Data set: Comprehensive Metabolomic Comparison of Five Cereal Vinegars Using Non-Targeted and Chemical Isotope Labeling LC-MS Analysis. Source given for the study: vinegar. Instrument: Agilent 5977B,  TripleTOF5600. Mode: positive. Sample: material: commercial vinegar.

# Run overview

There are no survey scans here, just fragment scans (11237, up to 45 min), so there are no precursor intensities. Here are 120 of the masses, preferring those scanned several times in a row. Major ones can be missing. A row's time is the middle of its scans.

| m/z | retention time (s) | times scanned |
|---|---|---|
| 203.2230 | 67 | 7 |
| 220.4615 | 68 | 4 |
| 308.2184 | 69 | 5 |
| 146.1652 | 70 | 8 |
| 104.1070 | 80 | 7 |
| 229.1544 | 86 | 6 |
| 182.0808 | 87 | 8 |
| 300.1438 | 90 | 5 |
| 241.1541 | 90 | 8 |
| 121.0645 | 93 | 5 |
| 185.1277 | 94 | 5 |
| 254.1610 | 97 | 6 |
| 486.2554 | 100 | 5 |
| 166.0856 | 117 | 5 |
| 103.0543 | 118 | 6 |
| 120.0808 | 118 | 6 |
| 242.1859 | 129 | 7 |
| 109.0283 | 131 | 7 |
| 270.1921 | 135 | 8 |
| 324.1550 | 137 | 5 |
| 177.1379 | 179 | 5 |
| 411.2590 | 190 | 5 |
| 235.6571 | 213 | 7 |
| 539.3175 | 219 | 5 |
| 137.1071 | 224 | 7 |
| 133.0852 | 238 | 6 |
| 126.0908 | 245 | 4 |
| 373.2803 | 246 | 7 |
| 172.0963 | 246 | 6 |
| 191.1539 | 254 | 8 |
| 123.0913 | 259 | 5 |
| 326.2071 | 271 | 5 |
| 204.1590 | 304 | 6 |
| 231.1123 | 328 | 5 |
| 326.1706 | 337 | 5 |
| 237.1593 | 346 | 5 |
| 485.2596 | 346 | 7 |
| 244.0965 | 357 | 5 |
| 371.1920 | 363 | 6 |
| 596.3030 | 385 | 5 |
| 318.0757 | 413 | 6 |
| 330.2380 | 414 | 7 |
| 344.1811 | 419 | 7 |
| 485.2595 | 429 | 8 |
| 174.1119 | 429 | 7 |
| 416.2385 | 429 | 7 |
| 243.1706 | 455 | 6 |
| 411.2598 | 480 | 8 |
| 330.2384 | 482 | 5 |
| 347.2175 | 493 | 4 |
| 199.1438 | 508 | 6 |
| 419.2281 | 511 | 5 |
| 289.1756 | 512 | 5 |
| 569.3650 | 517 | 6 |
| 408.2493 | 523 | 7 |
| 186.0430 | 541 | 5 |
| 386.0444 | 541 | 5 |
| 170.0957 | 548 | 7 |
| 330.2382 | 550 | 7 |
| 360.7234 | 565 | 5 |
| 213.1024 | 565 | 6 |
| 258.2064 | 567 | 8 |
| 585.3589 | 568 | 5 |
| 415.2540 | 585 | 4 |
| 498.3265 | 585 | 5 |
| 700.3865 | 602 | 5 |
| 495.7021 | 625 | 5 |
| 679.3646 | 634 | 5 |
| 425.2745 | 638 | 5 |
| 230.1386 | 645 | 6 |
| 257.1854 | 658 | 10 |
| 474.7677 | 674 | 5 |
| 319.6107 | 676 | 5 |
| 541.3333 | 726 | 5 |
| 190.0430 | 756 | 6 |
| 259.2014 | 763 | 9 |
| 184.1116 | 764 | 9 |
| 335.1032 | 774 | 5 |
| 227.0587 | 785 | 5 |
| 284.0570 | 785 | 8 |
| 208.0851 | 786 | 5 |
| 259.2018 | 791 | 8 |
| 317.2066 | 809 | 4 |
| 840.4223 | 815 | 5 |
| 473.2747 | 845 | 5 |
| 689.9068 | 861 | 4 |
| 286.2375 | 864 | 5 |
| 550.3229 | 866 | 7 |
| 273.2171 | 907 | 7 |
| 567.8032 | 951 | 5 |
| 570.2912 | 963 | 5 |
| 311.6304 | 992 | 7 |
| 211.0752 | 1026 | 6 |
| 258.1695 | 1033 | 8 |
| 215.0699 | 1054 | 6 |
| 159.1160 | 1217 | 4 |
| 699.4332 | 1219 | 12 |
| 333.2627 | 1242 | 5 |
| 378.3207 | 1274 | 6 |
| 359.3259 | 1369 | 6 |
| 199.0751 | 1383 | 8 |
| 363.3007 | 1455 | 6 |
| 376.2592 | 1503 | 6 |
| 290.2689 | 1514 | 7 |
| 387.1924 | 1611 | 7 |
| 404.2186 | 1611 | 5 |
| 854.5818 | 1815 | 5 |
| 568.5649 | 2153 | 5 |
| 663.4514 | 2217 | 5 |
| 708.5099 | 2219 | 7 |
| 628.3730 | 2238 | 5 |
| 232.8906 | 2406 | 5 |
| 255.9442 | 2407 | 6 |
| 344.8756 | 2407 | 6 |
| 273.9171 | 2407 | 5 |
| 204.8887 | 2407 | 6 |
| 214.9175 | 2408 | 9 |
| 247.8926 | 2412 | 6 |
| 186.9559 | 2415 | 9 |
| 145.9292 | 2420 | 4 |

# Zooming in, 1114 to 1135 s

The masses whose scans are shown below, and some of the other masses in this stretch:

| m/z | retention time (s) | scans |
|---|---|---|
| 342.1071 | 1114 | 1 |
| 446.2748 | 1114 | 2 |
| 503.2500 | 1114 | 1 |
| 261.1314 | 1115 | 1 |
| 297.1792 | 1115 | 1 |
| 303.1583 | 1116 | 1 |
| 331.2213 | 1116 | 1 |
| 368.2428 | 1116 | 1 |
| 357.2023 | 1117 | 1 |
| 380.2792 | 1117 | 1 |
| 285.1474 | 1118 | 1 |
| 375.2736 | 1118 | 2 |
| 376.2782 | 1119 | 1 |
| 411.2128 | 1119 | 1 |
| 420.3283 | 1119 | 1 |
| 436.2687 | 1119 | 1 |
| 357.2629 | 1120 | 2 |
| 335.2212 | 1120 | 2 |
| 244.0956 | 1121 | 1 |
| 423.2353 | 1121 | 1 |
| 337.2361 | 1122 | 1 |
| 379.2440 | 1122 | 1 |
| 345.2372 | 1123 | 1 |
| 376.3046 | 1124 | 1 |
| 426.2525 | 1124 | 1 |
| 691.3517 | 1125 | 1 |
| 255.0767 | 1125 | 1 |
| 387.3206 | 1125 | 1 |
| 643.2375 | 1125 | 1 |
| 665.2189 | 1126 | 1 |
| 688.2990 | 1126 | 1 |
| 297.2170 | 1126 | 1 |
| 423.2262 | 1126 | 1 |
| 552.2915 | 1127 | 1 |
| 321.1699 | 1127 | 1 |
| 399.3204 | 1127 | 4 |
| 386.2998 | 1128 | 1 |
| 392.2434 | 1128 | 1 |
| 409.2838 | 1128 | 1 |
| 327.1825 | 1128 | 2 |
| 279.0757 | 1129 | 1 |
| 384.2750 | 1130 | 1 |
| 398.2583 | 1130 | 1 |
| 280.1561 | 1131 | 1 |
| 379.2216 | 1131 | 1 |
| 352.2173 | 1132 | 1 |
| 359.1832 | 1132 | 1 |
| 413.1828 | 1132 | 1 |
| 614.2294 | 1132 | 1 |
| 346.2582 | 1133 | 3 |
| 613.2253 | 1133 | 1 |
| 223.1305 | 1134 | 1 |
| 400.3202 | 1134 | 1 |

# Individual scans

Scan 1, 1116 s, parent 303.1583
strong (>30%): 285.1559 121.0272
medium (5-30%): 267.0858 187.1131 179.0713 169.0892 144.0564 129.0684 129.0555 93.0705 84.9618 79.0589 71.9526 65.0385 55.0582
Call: Tentative composition C18H23O4+.

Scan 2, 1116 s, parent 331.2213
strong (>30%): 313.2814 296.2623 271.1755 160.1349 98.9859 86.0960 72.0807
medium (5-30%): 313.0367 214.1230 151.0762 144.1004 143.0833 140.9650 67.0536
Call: Fragments with one fitting formula: 86.0960 C5H12N+, 72.0807 C4H10N+. No formula scored well. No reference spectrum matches.

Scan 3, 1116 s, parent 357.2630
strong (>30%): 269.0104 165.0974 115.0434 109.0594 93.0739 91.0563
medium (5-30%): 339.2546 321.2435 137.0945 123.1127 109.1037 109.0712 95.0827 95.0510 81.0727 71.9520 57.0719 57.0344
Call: Tentative composition C20H37O5+. This scan alone may not settle the call.

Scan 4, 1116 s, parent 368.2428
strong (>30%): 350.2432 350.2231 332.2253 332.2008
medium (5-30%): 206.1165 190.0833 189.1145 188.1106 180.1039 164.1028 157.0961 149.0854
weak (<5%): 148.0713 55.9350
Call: Tentative composition C20H34NO5+. This scan alone may not settle the call.

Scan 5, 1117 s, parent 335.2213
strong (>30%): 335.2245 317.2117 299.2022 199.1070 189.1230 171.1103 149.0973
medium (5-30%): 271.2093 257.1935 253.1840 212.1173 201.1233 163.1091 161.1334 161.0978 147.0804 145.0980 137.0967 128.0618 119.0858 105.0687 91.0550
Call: Composition C20H31O4+; not identified further.
Fragment ions:
- 91.0550 = C7H7+
- 119.0858 = C9H11+
- 128.0618 = C10H8+•
- 137.0967 = C9H13O+ loss of C11H18O3
- 147.0804 = C10H11O+ loss of C10H20O3
- 149.0973 = C10H13O+ loss of C10H18O3
- 161.1334 = C12H17+ loss of C8H14O4
- 299.2022 = C20H27O2+ loss of 2 H2O
- 317.2117 = C20H29O3+ loss of H2O
- 335.2245 = C20H31O4+ precursor

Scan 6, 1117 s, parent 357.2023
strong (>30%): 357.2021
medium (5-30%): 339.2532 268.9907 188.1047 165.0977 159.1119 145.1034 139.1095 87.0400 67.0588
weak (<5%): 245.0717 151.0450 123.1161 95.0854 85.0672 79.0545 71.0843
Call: Composition C20H30NaO4+; not identified further. This ion alone may not settle the call.

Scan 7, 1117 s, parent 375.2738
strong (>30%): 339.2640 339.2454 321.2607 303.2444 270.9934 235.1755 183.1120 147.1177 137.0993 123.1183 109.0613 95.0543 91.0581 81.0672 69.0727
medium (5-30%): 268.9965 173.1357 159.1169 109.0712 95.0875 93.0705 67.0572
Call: Composition C20H39O6+; not identified further. This scan alone may not settle the call. Some main peaks are unassigned, so the spectrum may be mixed.

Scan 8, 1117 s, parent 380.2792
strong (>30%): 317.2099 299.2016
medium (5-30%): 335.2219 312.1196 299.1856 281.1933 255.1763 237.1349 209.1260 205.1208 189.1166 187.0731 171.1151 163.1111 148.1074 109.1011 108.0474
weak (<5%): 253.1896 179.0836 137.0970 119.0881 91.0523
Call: Tentative composition C22H38NO4+.
Fragment ions:
- 109.1011 = C8H13+
- 163.1111 = C11H15O+
- 299.2016 = C20H27O2+
- 317.2099 = C20H29O3+
- 335.2219 = C20H31O4+ loss of C2H7N

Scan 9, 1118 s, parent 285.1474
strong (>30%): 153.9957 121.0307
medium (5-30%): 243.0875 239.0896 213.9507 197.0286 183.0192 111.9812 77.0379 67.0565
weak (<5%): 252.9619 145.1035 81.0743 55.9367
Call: Tentative composition C18H21O3+. This ion alone may not settle the call. Some main peaks are unassigned, so the spectrum may be mixed.

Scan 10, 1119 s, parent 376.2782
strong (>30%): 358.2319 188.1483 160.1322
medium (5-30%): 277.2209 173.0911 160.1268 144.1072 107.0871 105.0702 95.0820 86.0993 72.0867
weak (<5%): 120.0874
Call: Tentative composition C20H39O6+. What was isolated is the M+1 isotope of that ion.

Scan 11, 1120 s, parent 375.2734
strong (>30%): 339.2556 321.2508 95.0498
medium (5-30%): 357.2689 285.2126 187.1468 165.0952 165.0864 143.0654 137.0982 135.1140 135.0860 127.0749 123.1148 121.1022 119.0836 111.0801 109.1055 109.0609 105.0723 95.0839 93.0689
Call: Composition C20H39O6+; not identified further. Some main peaks are unassigned, so the spectrum may be mixed.

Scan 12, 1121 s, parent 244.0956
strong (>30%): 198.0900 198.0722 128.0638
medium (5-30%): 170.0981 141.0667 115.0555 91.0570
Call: Tentative composition C14H14NO3+.

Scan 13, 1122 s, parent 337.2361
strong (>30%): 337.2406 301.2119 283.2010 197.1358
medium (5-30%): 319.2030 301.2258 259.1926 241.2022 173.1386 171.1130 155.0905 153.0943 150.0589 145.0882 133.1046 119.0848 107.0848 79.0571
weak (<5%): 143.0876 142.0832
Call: Tentative composition C20H33O4+.

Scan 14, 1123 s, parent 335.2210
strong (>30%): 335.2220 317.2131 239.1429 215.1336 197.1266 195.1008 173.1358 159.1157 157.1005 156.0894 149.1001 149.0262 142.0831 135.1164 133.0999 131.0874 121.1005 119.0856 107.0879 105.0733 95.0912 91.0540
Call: Likely formula C20H30O4 ([M+H]+, ion C20H31O4+). Some main peaks are unassigned, so the spectrum may be mixed.

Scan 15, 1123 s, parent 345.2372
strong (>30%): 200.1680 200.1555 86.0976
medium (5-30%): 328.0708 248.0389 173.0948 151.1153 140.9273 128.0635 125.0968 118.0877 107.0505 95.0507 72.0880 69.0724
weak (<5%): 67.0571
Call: Fragments with one fitting formula: 125.0968 C8H13O+, 107.0505 C7H7O+, 86.0976 C5H12N+. No formula scored well. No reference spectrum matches.

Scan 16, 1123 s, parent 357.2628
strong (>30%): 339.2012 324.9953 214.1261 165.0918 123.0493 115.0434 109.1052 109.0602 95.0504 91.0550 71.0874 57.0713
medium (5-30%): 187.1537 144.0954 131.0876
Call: Tentative composition C20H37O5+.

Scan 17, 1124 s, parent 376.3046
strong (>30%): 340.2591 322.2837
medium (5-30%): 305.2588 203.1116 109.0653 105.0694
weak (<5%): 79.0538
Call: Tentative composition C20H42NO5+. This scan alone may not settle the call.
Fragment ions:
- 79.0538 = C6H7+
- 105.0694 = C8H9+
- 109.0653 = C7H9O+

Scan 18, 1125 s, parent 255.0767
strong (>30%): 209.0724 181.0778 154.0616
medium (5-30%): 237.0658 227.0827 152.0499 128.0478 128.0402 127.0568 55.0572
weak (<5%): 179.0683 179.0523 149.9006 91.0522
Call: Likely formula C14H10N2O3 ([M+H]+, ion C14H11N2O3+).

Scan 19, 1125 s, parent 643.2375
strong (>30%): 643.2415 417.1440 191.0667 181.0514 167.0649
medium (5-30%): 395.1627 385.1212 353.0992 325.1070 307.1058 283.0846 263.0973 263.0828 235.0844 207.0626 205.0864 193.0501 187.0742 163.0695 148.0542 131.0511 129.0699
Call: Composition C33H39O13+; not identified further. This scan alone may not settle the call. Some main peaks are unassigned, so the spectrum may be mixed.

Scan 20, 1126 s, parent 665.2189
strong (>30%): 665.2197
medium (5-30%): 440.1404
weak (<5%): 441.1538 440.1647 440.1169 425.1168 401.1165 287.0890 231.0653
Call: Tentative composition C33H38NaO13+. This ion alone may not settle the call.

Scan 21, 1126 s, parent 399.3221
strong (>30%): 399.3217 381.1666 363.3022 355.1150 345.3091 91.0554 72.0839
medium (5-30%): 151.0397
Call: Mass differences fit 2 H2O to 363.3022. Fragments with one fitting formula: 91.0554 C7H7+. No formula scored well. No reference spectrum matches.

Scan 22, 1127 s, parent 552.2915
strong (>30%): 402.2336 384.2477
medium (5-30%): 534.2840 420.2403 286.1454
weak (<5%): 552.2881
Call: Mass differences fit H2O to 534.2840. Tentative formulas, best first: C25H47NO10P+, score 0.43; C32H42NO7+, score 0.29; C30H43NNaO7+, score 0.26. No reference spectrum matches.

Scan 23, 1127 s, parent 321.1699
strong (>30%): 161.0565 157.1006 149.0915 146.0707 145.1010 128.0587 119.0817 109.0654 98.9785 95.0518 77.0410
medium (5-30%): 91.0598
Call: Fragments with one fitting formula: 149.0915 C5H13N2O3+, 145.1010 C11H13+, 109.0654 C7H9O+. No formula scored well. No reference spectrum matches.

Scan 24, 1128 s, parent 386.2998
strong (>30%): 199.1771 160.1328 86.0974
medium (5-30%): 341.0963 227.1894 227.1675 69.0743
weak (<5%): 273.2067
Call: Likely formula C20H39N3O4 ([M+H]+, ion C20H40N3O4+).
Fragment ions:
- 86.0974 = C5H12N+
- 160.1328 = C8H18NO2+
- 273.2067 = C15H29O4+ loss of C5H11N3

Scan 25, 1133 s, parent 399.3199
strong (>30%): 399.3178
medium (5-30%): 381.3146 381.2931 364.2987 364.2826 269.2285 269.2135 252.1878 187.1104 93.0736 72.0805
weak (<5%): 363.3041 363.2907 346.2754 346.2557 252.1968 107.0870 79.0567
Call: Mass differences fit H2O + NH3 to 364.2826. Fragments with one fitting formula: 72.0805 C4H10N+. No formula scored well. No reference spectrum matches.

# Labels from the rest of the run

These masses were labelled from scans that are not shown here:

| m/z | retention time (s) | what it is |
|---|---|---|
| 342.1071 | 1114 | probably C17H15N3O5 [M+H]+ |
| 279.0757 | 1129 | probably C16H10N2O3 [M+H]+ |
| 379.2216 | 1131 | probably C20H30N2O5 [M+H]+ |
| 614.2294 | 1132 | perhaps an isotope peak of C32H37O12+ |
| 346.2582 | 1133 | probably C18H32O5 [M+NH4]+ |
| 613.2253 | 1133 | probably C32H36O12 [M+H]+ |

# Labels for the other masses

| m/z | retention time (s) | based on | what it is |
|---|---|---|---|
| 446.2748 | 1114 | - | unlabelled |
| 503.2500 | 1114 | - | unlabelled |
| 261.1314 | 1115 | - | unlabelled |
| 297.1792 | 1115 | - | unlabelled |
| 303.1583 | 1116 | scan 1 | tentatively C18H23O4+ |
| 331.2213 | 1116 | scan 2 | unlabelled |
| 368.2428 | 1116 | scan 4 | tentatively C20H34NO5+ |
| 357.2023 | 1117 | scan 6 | probably C20H30NaO4+ |
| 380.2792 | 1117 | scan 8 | tentatively C22H38NO4+ |
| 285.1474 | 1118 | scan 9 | tentatively C18H21O3+ (the spectrum may be mixed) |
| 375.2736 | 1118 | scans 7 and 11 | probably C20H39O6+ (the spectrum may be mixed) |
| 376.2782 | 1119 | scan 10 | perhaps an isotope peak of C20H39O6+ |
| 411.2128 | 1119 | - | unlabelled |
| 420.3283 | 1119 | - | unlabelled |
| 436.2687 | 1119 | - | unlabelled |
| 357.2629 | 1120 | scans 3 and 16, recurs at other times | tentatively C20H37O5+ (perhaps background, or a peak's tail) |
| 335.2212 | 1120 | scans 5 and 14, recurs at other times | probably C20H30O4 [M+H]+ (the spectrum may be mixed) (perhaps background, or a peak's tail) |
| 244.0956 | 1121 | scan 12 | tentatively C14H14NO3+ |
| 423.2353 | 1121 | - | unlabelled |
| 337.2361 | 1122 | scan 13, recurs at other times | tentatively C20H33O4+ (perhaps background, or a peak's tail) |
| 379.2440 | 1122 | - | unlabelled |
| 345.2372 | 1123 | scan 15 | unlabelled |
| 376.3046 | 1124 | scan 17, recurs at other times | tentatively C20H42NO5+ (perhaps background, or a peak's tail) |
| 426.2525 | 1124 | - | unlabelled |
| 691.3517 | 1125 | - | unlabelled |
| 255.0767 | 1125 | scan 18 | probably C14H10N2O3 [M+H]+ |
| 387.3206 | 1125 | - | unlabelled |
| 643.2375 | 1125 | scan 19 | probably C33H39O13+ (the spectrum may be mixed) |
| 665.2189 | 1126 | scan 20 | tentatively C33H38NaO13+ |
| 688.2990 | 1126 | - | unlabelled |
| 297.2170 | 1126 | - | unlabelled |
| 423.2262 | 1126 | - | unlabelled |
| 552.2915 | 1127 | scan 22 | unlabelled |
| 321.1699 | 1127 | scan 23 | unlabelled |
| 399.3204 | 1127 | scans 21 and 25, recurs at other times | unlabelled (perhaps background, or a peak's tail) |
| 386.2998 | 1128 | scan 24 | probably C20H39N3O4 [M+H]+ |
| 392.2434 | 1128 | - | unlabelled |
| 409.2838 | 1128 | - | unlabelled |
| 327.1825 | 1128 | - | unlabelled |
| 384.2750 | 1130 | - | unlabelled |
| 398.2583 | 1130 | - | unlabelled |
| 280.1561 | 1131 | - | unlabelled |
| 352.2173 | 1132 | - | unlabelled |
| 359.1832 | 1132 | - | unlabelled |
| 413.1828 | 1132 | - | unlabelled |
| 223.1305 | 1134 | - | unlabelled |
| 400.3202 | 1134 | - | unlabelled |